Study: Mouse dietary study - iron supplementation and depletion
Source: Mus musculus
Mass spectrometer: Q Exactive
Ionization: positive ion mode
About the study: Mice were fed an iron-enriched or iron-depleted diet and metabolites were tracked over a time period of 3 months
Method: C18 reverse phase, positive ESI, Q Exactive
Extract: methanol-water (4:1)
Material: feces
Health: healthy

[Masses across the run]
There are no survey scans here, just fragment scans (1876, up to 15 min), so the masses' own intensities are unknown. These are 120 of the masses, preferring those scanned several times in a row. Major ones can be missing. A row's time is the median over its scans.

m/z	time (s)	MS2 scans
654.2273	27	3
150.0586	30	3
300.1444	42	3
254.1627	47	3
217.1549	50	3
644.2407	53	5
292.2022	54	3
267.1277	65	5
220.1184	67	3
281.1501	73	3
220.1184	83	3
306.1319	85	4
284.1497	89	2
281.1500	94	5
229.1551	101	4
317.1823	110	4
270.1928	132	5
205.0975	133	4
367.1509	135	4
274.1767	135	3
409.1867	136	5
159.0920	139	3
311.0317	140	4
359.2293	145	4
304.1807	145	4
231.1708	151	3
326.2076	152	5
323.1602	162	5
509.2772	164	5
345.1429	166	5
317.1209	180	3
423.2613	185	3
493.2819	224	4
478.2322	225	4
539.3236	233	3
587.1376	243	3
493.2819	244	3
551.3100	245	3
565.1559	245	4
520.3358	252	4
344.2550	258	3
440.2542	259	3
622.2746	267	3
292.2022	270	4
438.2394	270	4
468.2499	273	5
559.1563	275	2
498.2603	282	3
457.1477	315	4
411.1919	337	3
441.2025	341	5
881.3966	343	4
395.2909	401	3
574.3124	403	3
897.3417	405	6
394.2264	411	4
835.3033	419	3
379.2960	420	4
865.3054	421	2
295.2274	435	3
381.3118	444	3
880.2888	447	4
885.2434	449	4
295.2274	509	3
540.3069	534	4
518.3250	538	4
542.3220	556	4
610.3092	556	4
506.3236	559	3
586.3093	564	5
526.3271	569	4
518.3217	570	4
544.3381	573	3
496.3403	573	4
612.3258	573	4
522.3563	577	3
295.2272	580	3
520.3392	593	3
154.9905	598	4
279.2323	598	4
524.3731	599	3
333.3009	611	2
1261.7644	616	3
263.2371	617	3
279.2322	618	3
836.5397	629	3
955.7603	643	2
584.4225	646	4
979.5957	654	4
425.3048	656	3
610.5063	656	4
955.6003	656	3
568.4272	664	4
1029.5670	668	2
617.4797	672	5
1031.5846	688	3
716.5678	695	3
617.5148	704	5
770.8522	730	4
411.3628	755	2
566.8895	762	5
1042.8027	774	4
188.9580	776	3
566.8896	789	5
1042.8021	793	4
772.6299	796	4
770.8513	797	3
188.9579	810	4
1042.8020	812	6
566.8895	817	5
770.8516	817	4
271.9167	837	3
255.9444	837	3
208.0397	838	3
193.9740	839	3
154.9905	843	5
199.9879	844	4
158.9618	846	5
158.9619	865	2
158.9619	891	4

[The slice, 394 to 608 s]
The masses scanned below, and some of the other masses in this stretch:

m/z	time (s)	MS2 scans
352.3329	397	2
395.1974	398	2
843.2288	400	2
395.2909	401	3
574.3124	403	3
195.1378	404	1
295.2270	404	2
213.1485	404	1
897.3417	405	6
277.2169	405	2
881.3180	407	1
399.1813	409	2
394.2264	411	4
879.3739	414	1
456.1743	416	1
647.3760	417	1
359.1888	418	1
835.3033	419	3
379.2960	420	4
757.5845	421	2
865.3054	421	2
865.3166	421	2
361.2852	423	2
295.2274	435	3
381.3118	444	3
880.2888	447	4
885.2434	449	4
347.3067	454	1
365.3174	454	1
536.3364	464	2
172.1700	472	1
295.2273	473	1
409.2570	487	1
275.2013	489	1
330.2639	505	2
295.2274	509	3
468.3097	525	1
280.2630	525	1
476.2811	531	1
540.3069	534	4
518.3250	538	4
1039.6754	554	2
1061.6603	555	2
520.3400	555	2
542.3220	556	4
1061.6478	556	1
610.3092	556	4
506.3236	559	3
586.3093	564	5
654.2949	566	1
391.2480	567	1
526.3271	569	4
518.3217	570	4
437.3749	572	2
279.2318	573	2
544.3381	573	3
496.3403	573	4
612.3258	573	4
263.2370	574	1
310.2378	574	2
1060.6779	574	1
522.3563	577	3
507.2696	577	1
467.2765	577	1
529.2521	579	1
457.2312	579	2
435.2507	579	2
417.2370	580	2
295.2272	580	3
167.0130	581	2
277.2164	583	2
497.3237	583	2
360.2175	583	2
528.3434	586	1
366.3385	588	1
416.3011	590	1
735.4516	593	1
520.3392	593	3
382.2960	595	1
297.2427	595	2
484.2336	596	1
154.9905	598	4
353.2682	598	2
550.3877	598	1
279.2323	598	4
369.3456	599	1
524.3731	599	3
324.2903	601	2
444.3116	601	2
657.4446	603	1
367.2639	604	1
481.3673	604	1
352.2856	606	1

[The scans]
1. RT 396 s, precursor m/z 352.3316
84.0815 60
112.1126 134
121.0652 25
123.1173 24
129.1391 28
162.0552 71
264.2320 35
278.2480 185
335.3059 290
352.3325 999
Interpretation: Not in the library, but it fragments like FA 14:1 amide of spermidine offset by -2.0157 = -H2. (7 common, 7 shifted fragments) So [M+H]+ of C21H41N3O. The scaffold is a hypothesis.
Peaks: 84.0815: C5H10N+; 112.1126: C7H14N+; 123.1173: C9H15+; 129.1391: C7H17N2+; 264.2320: C17H30NO+ (C4H12N2 lost); 278.2480: C18H32NO+ (C3H10N2 lost); 335.3059: C21H39N2O+ (NH3 lost); 352.3325: precursor

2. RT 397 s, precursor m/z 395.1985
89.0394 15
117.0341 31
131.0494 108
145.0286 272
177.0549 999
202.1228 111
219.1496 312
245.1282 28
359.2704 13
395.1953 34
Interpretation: Likely formula C23H26N2O4 ([M+H]+, ion C23H27N2O4+). Estimated probability 1.00. Likely class: Cinnamic acids and derivatives.
Peaks: 131.0494: C9H7O+; 145.0286: C9H5O2+; 177.0549: C10H9O3+; 202.1228: C13H16NO+ (C10H11NO3 lost); 219.1496: C13H19N2O+ (C10H8O3 lost); 395.1953: precursor
Possible structures for C23H26N2O4 [M+H]+ (probability): COc1cc(C=CC(=O)N(CCCCN)C(=O)C=Cc2ccccc2)ccc1O (in silico): 0.09; COc1cc(C=CC(O)=NCCCCNC(=O)C=Cc2ccccc2)ccc1O (in silico): 0.05; other: 0.86

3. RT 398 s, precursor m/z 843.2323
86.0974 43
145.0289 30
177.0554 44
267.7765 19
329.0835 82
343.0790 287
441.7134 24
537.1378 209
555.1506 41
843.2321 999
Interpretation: Small ions: 86.0974 C5H12N+.

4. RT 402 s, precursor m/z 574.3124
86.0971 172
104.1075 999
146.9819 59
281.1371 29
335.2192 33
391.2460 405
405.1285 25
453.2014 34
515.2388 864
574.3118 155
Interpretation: Tentatively the lipid LPC 18:2;O2 (C26H50NO9P, [M+Na]+). Estimated probability 0.79.
Peaks: 86.0971: C5H12N+; 104.1075: C5H14NO+; 146.9819: C2H5NaO4P+; 391.2460: C21H36NaO5+ (C5H14NO4P lost); 515.2388: C23H41NaO9P+ (C3H9N lost); 574.3118: precursor

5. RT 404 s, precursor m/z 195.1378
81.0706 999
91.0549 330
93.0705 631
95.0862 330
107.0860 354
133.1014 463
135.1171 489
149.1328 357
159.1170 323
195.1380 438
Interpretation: The ion is C12H19O2+. Estimated probability 1.00.
Peaks: 81.0706: C6H9+ (C6H10O2 lost); 91.0549: C7H7+ (C5H12O2 lost); 93.0705: C7H9+ (C5H10O2 lost); 95.0862: C7H11+ (C5H8O2 lost); 107.0860: C8H11+ (C4H8O2 lost); 133.1014: C10H13+ (C2H6O2 lost); 135.1171: C10H15+ (C2H4O2 lost); 149.1328: C11H17+ (CH2O2 lost); 159.1170: C12H15+ (2 H2O lost); 195.1380: precursor

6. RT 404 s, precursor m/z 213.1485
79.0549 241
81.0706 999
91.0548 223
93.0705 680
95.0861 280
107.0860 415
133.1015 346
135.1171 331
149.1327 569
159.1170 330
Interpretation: The ion is C12H21O3+. Estimated probability 1.00.
Peaks: 79.0549: C6H7+ (C6H14O3 lost); 81.0706: C6H9+ (C6H12O3 lost); 91.0548: C7H7+; 93.0705: C7H9+ (C5H12O3 lost); 95.0861: C7H11+ (C5H10O3 lost); 107.0860: C8H11+ (C4H10O3 lost); 133.1015: C10H13+; 135.1171: C10H15+ (C2H6O3 lost); 149.1327: C11H17+ (CH2O2 + H2O lost); 159.1170: C12H15+ (3 H2O lost)

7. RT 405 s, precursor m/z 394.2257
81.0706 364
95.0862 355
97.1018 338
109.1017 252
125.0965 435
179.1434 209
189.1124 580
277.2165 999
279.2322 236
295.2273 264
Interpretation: Likely formula C18H32O6S ([M+NH4]+, ion C18H36NO6S+). A better scan would help confirm this. Estimated probability 0.83.
Peaks: 81.0706: C6H9+; 95.0862: C7H11+; 97.1018: C7H13+; 109.1017: C8H13+; 125.0965: C8H13O+; 179.1434: C12H19O+; 189.1124: C9H17O4+; 295.2273: C18H31O3+

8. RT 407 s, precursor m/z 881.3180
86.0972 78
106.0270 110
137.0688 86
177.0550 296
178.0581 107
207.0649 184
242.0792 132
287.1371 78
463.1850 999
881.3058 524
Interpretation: Small ions: 86.0972 C5H12N+.

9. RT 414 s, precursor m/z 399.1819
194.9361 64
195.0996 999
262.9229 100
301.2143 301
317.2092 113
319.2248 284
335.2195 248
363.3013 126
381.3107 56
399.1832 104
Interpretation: Comes out with scan 7, and the two masses fit one molecule, C18H32O6S, as [M+NH4]+ there and [M+Na]+ here. The ion is then C18H32NaO6S+.
Peaks: 195.0996: C9H16NaO3+; 301.2143: C18H30NaO2+ (H2O4S lost); 317.2092: C18H30NaO3+ (H2O3S lost); 319.2248: C18H32NaO3+ (SO3 lost); 335.2195: C18H32NaO4+ (O2S lost); 399.1832: precursor

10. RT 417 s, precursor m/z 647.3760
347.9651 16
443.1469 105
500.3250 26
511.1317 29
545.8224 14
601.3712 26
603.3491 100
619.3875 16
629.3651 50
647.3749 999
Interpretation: Mass differences fit H2O to 629.3651, CH2O2 to 601.3712.

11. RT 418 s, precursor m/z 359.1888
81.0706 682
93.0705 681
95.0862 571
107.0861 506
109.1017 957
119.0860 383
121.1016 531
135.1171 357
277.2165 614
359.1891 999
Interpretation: Small ions: 135.1171 C10H15+, 121.1016 C9H13+, 119.0860 C9H11+, 109.1017 C8H13+, 107.0861 C8H11+, 95.0862 C7H11+, 93.0705 C7H9+, 81.0706 C6H9+. Formula candidates: C18H31O5S+, score 0.37; C21H28ClN2O+, score 0.13.

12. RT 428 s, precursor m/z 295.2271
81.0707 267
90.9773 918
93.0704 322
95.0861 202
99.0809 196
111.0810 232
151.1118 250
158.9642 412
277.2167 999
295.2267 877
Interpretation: Likely formula C18H30O3 ([M+H]+, ion C18H31O3+). Estimated probability 0.81.
Peaks: 81.0707: C6H9+; 93.0704: C7H9+; 95.0861: C7H11+; 99.0809: C6H11O+ (C12H20O2 lost); 111.0810: C7H11O+ (C11H20O2 lost); 151.1118: C10H15O+ (C8H16O2 lost); 277.2167: C18H29O2+ (H2O lost); 295.2267: precursor

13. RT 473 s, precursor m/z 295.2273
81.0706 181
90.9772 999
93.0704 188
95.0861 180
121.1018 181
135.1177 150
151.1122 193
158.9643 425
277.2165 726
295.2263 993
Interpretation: The ion is C18H31O3+. Estimated probability 1.00.
Peaks: 81.0706: C6H9+; 93.0704: C7H9+; 95.0861: C7H11+; 121.1018: C9H13+ (C9H18O3 lost); 135.1177: C10H15+ (C8H16O3 lost); 151.1122: C10H15O+ (C8H16O2 lost); 277.2165: C18H29O2+ (H2O lost); 295.2263: precursor

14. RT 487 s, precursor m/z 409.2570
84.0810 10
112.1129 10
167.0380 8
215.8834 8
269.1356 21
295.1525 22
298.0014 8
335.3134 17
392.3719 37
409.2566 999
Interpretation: Small ions: 112.1129 C7H14N+, 84.0810 C5H10N+.

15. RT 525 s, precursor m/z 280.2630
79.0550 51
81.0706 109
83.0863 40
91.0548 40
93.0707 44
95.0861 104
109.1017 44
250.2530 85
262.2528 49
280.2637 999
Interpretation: Tentatively the lipid SPB 18:2;O2 (C18H35NO2, [M+H-H2O]+). Estimated probability 0.61.
Peaks: 79.0550: C6H7+; 81.0706: C6H9+ (C12H25NO lost); 83.0863: C6H11+ (C12H23NO lost); 91.0548: C7H7+; 93.0707: C7H9+ (C11H25NO lost); 95.0861: C7H11+ (C11H23NO lost); 109.1017: C8H13+ (C10H21NO lost); 250.2530: C17H32N+ (CH2O lost); 262.2528: C18H32N+ (H2O lost); 280.2637: precursor

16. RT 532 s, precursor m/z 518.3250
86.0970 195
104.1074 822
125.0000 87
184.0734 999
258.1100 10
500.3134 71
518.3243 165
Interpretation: Fragments are those of a lysophosphatidylcholine. Mass fits LPC 18:3, C26H48NO7P, as [M+H]+.
Peaks: 86.0970: C5H12N+; 104.1074: C5H14NO+; 125.0000: C2H6O4P+; 184.0734: C5H15NO4P+; 500.3134: C26H47NO6P+ (H2O lost); 518.3243: precursor

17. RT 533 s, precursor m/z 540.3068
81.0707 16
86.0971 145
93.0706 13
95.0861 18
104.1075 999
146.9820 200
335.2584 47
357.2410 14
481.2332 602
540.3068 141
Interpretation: Appears at about the same time as scan 16, and the two masses fit one molecule, C26H48NO7P, as [M+H]+ there and [M+Na]+ here. That would make the ion C26H48NNaO7P+.
Peaks: 86.0971: C5H12N+; 104.1075: C5H14NO+; 146.9820: C2H5NaO4P+; 481.2332: C23H39NaO7P+ (C3H9N lost); 540.3068: precursor

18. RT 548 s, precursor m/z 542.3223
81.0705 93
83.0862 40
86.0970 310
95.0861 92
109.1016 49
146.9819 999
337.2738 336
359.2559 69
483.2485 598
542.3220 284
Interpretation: Likely formula C26H50NO7P ([M+Na]+, ion C26H50NNaO7P+). Estimated probability 0.98. Likely class: Glycerophospholipids.
Peaks: 81.0705: C6H9+; 83.0862: C6H11+; 86.0970: C5H12N+; 95.0861: C7H11+; 109.1016: C8H13+; 146.9819: C2H5NaO4P+; 359.2559: C21H36NaO3+ (C5H14NO4P lost); 483.2485: C23H41NaO7P+ (C3H9N lost); 542.3220: precursor

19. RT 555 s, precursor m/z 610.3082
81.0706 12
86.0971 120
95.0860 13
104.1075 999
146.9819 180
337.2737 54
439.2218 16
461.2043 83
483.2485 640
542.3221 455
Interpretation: Small ions: 104.1075 C5H14NO+, 86.0971 C5H12N+.

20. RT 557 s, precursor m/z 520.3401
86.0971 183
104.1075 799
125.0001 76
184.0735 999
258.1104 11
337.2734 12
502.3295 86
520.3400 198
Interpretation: Elutes with scan 18, and together they fit one molecule, C26H50NO7P, as [M+Na]+ there and [M+H]+ here. Level 3: LPC 18:2 | C26H50NO7P | [M+H]+. Double-bond position and branching are not determined.
Peaks: 86.0971: C5H12N+; 104.1075: C5H14NO+; 125.0001: C2H6O4P+; 184.0735: C5H15NO4P+; 502.3295: C26H49NO6P+ (H2O lost); 520.3400: precursor

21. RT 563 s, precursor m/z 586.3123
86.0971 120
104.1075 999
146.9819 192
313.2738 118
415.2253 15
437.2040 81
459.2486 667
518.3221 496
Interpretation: Small ions: 104.1075 C5H14NO+, 86.0971 C5H12N+. Formula candidates: C27H50NNaO9P+, score 0.17.

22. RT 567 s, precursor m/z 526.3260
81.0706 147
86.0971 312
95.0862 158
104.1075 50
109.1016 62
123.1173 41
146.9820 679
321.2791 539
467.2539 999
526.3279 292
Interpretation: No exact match. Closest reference: LPC 18:1 ([M+Na]+ 544.3374), shifted by -18.0106 (-H2O). 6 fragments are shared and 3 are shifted. Ion formula C26H50NNaO6P+. The formula is firmer than the structure.
Peaks: 81.0706: C6H9+; 86.0971: C5H12N+; 95.0862: C7H11+; 104.1075: C5H14NO+; 109.1016: C8H13+; 146.9820: C2H5NaO4P+; 321.2791: C21H37O2+; 526.3279: precursor

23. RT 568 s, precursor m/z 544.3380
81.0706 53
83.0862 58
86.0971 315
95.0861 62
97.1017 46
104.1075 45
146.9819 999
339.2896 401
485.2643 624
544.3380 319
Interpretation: The ion is C26H52NNaO7P+. Estimated probability 1.00.
Peaks: 81.0706: C6H9+; 83.0862: C6H11+; 86.0971: C5H12N+; 95.0861: C7H11+; 97.1017: C7H13+; 104.1075: C5H14NO+; 146.9819: C2H5NaO4P+; 485.2643: C23H43NaO7P+ (C3H9N lost); 544.3380: precursor

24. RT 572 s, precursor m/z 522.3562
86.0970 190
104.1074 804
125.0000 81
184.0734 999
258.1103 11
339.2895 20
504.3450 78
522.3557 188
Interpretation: Lipid: LPC 18:1 (C26H52NO7P, [M+H]+).
Peaks: 86.0970: C5H12N+; 104.1074: C5H14NO+; 125.0000: C2H6O4P+; 184.0734: C5H15NO4P+; 504.3450: C26H51NO6P+ (H2O lost); 522.3557: precursor

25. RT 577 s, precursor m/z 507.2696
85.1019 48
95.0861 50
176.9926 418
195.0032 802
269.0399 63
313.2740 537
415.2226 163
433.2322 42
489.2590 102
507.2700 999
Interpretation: [M+Na]+ of LPG 16:0, C22H45O9P. Estimated probability 0.93.
Peaks: 85.1019: C6H13+; 95.0861: C7H11+; 176.9926: C3H7NaO5P+; 195.0032: C3H9NaO6P+; 313.2740: C19H37O3+ (C3H8NaO6P lost); 415.2226: C19H37NaO6P+ (C3H8O3 lost); 433.2322: C19H39NaO7P+ (C3H6O2 lost); 489.2590: C22H43NaO8P+ (H2O lost); 507.2700: precursor

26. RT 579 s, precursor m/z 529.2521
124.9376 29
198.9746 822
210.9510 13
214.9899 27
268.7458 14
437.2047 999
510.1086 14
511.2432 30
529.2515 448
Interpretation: Appears at about the same time as scan 25, and together they fit one molecule, C22H45O9P, as [M+Na]+ there and [M+2Na-H]+ here. Going by this scan only: Ion C23H47O7P2S+; neutral C23H46O7P2S, RDBE 2; structure open.
Peaks: 198.9746: C4H9O3P2S+; 437.2047: C20H39O4P2S+ (C3H8O3 lost); 529.2515: precursor

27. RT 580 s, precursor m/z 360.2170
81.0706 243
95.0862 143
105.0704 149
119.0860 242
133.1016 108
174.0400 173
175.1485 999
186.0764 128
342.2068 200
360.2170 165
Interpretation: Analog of Equisetin (CC=CC1C=CC2CC(C)CCC2C1(C)C(O)=C1C(=O)C(CO)N(C)C1=O); mass difference -14.0157, -CH2. 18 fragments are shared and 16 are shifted. Ion C21H30NO4+, neutral C21H29NO4. The scaffold is a hypothesis.
Peaks: 81.0706: C6H9+; 95.0862: C7H11+; 105.0704: C8H9+; 119.0860: C9H11+; 133.1016: C10H13+; 175.1485: C13H19+ (C8H11NO4 lost); 186.0764: C8H12NO4+ (C13H18 lost); 342.2068: C21H28NO3+ (H2O lost); 360.2170: precursor

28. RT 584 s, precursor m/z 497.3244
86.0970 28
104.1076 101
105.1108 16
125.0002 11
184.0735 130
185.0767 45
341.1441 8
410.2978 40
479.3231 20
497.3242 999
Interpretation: Small ions: 104.1076 C5H14NO+, 86.0970 C5H12N+.

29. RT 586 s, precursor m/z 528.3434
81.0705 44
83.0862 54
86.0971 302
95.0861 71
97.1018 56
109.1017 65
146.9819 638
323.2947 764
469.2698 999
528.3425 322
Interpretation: Best ion formula, uncertain: C26H52NNaO6P+. Estimated probability 0.56.
Peaks: 81.0705: C6H9+; 83.0862: C6H11+; 86.0971: C5H12N+; 95.0861: C7H11+; 97.1018: C7H13+; 109.1017: C8H13+; 146.9819: C2H5NaO4P+; 323.2947: C21H39O2+; 469.2698: C23H43NaO6P+ (C3H9N lost); 528.3425: precursor
Possible structures for C26H52NO6P [M+Na]+ (probability): CCCCCCCCCCCCCC1(C(=O)OCC)CCCC1OP(=O)([O-])OCC[N+](C)(C)C: 0.18; CCCCCCCCC=CCCCCCCCC1OCC(COP(=O)([O-])OCC[N+](C)(C)C)O1: 0.03; CCCCC=CCCCCC=CCCCCCOCC(COP(=O)([O-])OCC[N+](C)(C)C)OC: 0.03; other: 0.76

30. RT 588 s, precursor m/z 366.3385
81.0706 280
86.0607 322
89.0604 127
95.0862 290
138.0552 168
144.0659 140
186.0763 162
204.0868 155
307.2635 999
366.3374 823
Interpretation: Small ions: 144.0659 C6H10NO3+, 95.0862 C7H11+, 89.0604 C4H9O2+, 86.0607 C4H8NO+, 81.0706 C6H9+. Formula candidates: C23H44NO2+, score 0.44.

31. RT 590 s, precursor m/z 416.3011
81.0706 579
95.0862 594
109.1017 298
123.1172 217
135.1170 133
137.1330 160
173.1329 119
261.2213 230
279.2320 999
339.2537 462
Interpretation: Formula candidates: C22H42NO6+, score 0.74. If C22H42NO6+: fragments: 339.2537 C20H35O4+, 279.2320 C18H31O2+, 173.1329 C13H17+, 137.1330 C10H17+, 135.1170 C10H15+, 123.1172 C9H15+, 109.1017 C8H13+, 95.0862 C7H11+, 81.0706 C6H9+.

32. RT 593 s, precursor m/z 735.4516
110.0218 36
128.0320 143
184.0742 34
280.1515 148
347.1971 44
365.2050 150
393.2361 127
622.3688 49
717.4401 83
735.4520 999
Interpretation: Likely formula C36H64N4O10 ([M+Na]+, ion C36H64N4NaO10+). Estimated probability 0.97.
Peaks: 110.0218: C3H5NNaO2+; 128.0320: C3H7NNaO3+; 280.1515: C10H22N3O6+; 347.1971: C19H27N2O4+; 622.3688: C30H53N3NaO9+ (C6H11NO lost); 717.4401: C36H62N4NaO9+ (H2O lost); 735.4520: precursor

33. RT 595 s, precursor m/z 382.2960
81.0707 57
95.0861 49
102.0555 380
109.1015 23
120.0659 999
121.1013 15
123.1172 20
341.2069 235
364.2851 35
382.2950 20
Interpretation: The ion is C22H40NO4+. Estimated probability 1.00.
Peaks: 81.0707: C6H9+; 95.0861: C7H11+; 102.0555: C4H8NO2+; 120.0659: C4H10NO3+; 382.2950: precursor

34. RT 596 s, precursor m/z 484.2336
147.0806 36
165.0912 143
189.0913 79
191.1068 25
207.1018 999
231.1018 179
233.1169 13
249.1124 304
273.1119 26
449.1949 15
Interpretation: Formula candidates: C27H34NO7+, score 0.90. If C27H34NO7+: peaks explained: 249.1124 C14H17O4+, 231.1018 C14H15O3+, 207.1018 C12H15O3+, 189.0913 C12H13O2+, 165.0912 C10H13O2+.

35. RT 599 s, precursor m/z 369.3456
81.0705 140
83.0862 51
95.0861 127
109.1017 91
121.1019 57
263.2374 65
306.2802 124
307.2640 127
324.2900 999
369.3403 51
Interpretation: The ion is C22H45N2O2+. Estimated probability 0.99.
Peaks: 81.0705: C6H9+; 83.0862: C6H11+; 95.0861: C7H11+; 109.1017: C8H13+; 121.1019: C9H13+; 306.2802: C20H36NO+; 324.2900: C20H38NO2+ (C2H7N lost)

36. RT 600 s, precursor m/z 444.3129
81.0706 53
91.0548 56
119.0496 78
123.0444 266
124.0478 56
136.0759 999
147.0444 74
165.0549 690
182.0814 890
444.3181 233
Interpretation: Tentatively the lipid FA 18:2 amide of tyrosine (C27H41NO4, [M+H]+). Estimated probability 0.60.
Peaks: 81.0706: C6H9+; 91.0548: C7H7+; 119.0496: C8H7O+; 123.0444: C7H7O2+; 136.0759: C8H10NO+; 147.0444: C9H7O2+; 165.0549: C9H9O3+; 182.0814: C9H12NO3+

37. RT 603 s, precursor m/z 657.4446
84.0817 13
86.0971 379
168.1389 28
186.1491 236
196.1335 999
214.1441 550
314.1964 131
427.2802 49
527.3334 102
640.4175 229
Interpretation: Neutral formula C33H57N3O9 ([M+NH4]+); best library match Enniatin B, SMILES CC(C)C1OC(=O)C(C(C)C)N(C)C(=O)C(C(C)C)OC(=O)C(C(C)C)N(C)C(=O)C(C(C)C)OC(=O)C(C(C)C)N(C)C1=O.
Peaks: 84.0817: C5H10N+; 86.0971: C5H12N+; 168.1389: C10H18NO+; 186.1491: C10H20NO2+; 196.1335: C11H18NO2+; 214.1441: C11H20NO3+; 314.1964: C16H28NO5+; 427.2802: C22H39N2O6+; 527.3334: C27H47N2O8+ (C6H14N2O lost)

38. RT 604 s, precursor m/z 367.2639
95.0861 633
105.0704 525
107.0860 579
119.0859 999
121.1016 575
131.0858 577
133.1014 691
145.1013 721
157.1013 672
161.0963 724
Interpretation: The ion is C25H35O2+. Estimated probability 0.99.
Peaks: 95.0861: C7H11+; 105.0704: C8H9+; 107.0860: C8H11+; 119.0859: C9H11+; 121.1016: C9H13+; 131.0858: C10H11+; 133.1014: C10H13+; 145.1013: C11H13+; 157.1013: C12H13+; 161.0963: C11H13O+
Possible structures (probability): CC(C=O)=CC=CC=C(C)C=CC=C(C)C=CC1C(C)=CC(O)CC1(C)C as [M+H]+: 0.19; CC(C=O)=CC=CC=C(C)C=CC=C(C)C=CC1(O)C(C)(C)CCCC1(C)O as [M+H-H2O]+: 0.08; other: 0.73

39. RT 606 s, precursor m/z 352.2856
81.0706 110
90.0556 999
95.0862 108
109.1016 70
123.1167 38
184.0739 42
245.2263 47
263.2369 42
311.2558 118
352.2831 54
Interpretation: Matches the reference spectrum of FA 18:2 amide of alanine: C21H37NO3, ion [M+H]+.
Peaks: 81.0706: C6H9+; 90.0556: C3H8NO2+; 95.0862: C7H11+; 109.1016: C8H13+; 123.1167: C9H15+; 245.2263: C18H29+ (C3H9NO3 lost); 263.2369: C18H31O+ (C3H7NO2 lost); 352.2831: precursor

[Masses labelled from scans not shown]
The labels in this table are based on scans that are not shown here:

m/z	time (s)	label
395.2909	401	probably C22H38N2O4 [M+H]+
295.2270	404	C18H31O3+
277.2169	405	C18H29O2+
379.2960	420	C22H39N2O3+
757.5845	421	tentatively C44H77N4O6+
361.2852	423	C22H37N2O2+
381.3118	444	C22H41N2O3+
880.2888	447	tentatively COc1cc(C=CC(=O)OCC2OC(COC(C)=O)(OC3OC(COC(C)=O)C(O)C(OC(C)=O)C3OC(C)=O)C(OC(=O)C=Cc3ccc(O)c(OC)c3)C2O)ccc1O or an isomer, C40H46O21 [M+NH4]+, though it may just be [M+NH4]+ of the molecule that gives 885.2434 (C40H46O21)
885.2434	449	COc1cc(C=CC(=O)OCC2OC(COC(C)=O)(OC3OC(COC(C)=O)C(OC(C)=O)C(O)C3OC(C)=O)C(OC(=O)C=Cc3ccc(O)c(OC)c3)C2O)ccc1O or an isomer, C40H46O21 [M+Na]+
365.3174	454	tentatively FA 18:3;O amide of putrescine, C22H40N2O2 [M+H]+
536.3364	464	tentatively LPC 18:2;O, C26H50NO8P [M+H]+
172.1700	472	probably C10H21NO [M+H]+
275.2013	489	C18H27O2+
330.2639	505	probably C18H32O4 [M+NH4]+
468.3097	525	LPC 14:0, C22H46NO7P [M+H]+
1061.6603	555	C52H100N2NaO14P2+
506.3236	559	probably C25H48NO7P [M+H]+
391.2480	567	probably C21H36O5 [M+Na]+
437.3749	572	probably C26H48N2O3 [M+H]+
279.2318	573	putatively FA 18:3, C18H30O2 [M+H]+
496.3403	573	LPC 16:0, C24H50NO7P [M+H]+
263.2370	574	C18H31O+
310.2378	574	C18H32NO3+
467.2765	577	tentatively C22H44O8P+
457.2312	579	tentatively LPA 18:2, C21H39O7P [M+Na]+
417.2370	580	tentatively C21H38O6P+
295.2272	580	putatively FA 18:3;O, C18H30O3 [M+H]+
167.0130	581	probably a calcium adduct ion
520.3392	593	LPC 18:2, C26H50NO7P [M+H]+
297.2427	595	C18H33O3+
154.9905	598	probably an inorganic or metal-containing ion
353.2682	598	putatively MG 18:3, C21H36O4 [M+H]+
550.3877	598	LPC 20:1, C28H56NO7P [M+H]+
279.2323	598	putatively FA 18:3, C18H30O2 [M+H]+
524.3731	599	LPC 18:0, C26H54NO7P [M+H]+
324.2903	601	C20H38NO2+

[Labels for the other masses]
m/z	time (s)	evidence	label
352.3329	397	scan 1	probably C21H41N3O [M+H]+
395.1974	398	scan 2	probably C23H26N2O4 [M+H]+
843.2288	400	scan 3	no label
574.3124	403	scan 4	tentatively LPC 18:2;O2, C26H50NO9P [M+Na]+
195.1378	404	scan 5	C12H19O2+
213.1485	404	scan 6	C12H21O3+
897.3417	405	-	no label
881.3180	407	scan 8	no label
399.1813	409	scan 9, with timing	probably [M+Na]+ of the molecule that gives 394.2264 (C18H32O6S)
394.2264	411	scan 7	probably C18H32O6S [M+NH4]+
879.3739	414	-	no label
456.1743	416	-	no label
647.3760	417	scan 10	no label
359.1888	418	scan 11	no label
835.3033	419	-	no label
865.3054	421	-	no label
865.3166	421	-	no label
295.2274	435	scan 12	probably C18H30O3 [M+H]+
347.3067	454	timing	probably [M+H-H2O]+ of the molecule that gives 365.3174 (tentatively FA 18:3;O amide of putrescine)
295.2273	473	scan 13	C18H31O3+
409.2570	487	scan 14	no label
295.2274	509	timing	probably [M+H-H2O]+ of the molecule that gives 330.2639 (C18H32O4)
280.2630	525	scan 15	tentatively SPB 18:2;O2, C18H35NO2 [M+H-H2O]+
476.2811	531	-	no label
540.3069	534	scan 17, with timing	probably [M+Na]+ of the molecule that gives 518.3250 (LPC 18:3)
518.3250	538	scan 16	LPC 18:3, C26H48NO7P [M+H]+
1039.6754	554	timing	probably [2M+H]+ of the molecule that gives 520.3400 (LPC 18:2)
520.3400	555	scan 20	LPC 18:2, C26H50NO7P [M+H]+
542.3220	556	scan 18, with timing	probably [M+Na]+ of the molecule that gives 520.3400 (LPC 18:2)
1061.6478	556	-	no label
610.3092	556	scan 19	no label
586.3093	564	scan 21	no label
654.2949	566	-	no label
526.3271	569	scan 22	C26H50NNaO6P+
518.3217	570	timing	probably [M+Na]+ of the molecule that gives 496.3403 (LPC 16:0)
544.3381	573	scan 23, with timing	probably [M+Na]+ of the molecule that gives 522.3563 (LPC 18:1)
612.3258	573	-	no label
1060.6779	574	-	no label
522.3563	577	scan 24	LPC 18:1, C26H52NO7P [M+H]+
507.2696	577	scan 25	LPG 16:0, C22H45O9P [M+Na]+
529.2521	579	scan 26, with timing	C23H47O7P2S+, though it may just be [M+2Na-H]+ of the molecule that gives 507.2696 (LPG 16:0)
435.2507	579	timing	probably [M+H]+ of the molecule that gives 457.2312 (tentatively LPA 18:2)
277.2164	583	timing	probably [M+H-H2O]+ of the molecule that gives 295.2272 (putatively FA 18:3;O)
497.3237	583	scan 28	no label
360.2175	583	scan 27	C21H30NO4+
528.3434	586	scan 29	tentatively C26H52NNaO6P+
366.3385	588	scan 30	no label
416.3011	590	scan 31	no label
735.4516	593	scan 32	probably C36H64N4O10 [M+Na]+
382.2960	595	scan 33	C22H40NO4+
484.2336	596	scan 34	no label
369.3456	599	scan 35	C22H45N2O2+
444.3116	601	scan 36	tentatively FA 18:2 amide of tyrosine, C27H41NO4 [M+H]+
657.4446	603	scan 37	putatively Enniatin B, C33H57N3O9 [M+NH4]+
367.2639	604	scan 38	C25H35O2+
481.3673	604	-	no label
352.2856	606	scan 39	putatively FA 18:2 amide of alanine, C21H37NO3 [M+H]+

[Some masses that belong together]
- At 411 s, 2 masses probably come from one molecule, C18H32O6S: 394.2264 [M+NH4]+ and 399.1813 [M+Na]+.
- At 454 s, 2 masses probably come from one molecule, tentatively FA 18:3;O amide of putrescine (C22H40N2O2): 365.3174 [M+H]+ and 347.3067 [M+H-H2O]+.
- At 505 s, 2 masses probably come from one molecule, C18H32O4: 330.2639 [M+NH4]+ and 295.2274 [M+H-H2O]+.
- At 538 s, 2 masses probably come from one molecule, LPC 18:3 (C26H48NO7P): 518.3250 [M+H]+ and 540.3069 [M+Na]+.
- At 555 s, 3 masses probably come from one molecule, LPC 18:2 (C26H50NO7P): 520.3400 [M+H]+, 542.3220 [M+Na]+ and 1039.6754 [2M+H]+.
- At 573 s, 2 masses probably come from one molecule, LPC 16:0 (C24H50NO7P): 496.3403 [M+H]+ and 518.3217 [M+Na]+.
- At 577 s, 2 masses probably come from one molecule, LPC 18:1 (C26H52NO7P): 522.3563 [M+H]+ and 544.3381 [M+Na]+.
- At 579 s, 2 masses probably come from one molecule, tentatively LPA 18:2 (C21H39O7P): 457.2312 [M+Na]+ and 435.2507 [M+H]+.
- At 580 s, 2 masses probably come from one molecule, putatively FA 18:3;O (C18H30O3): 295.2272 [M+H]+ and 277.2164 [M+H-H2O]+.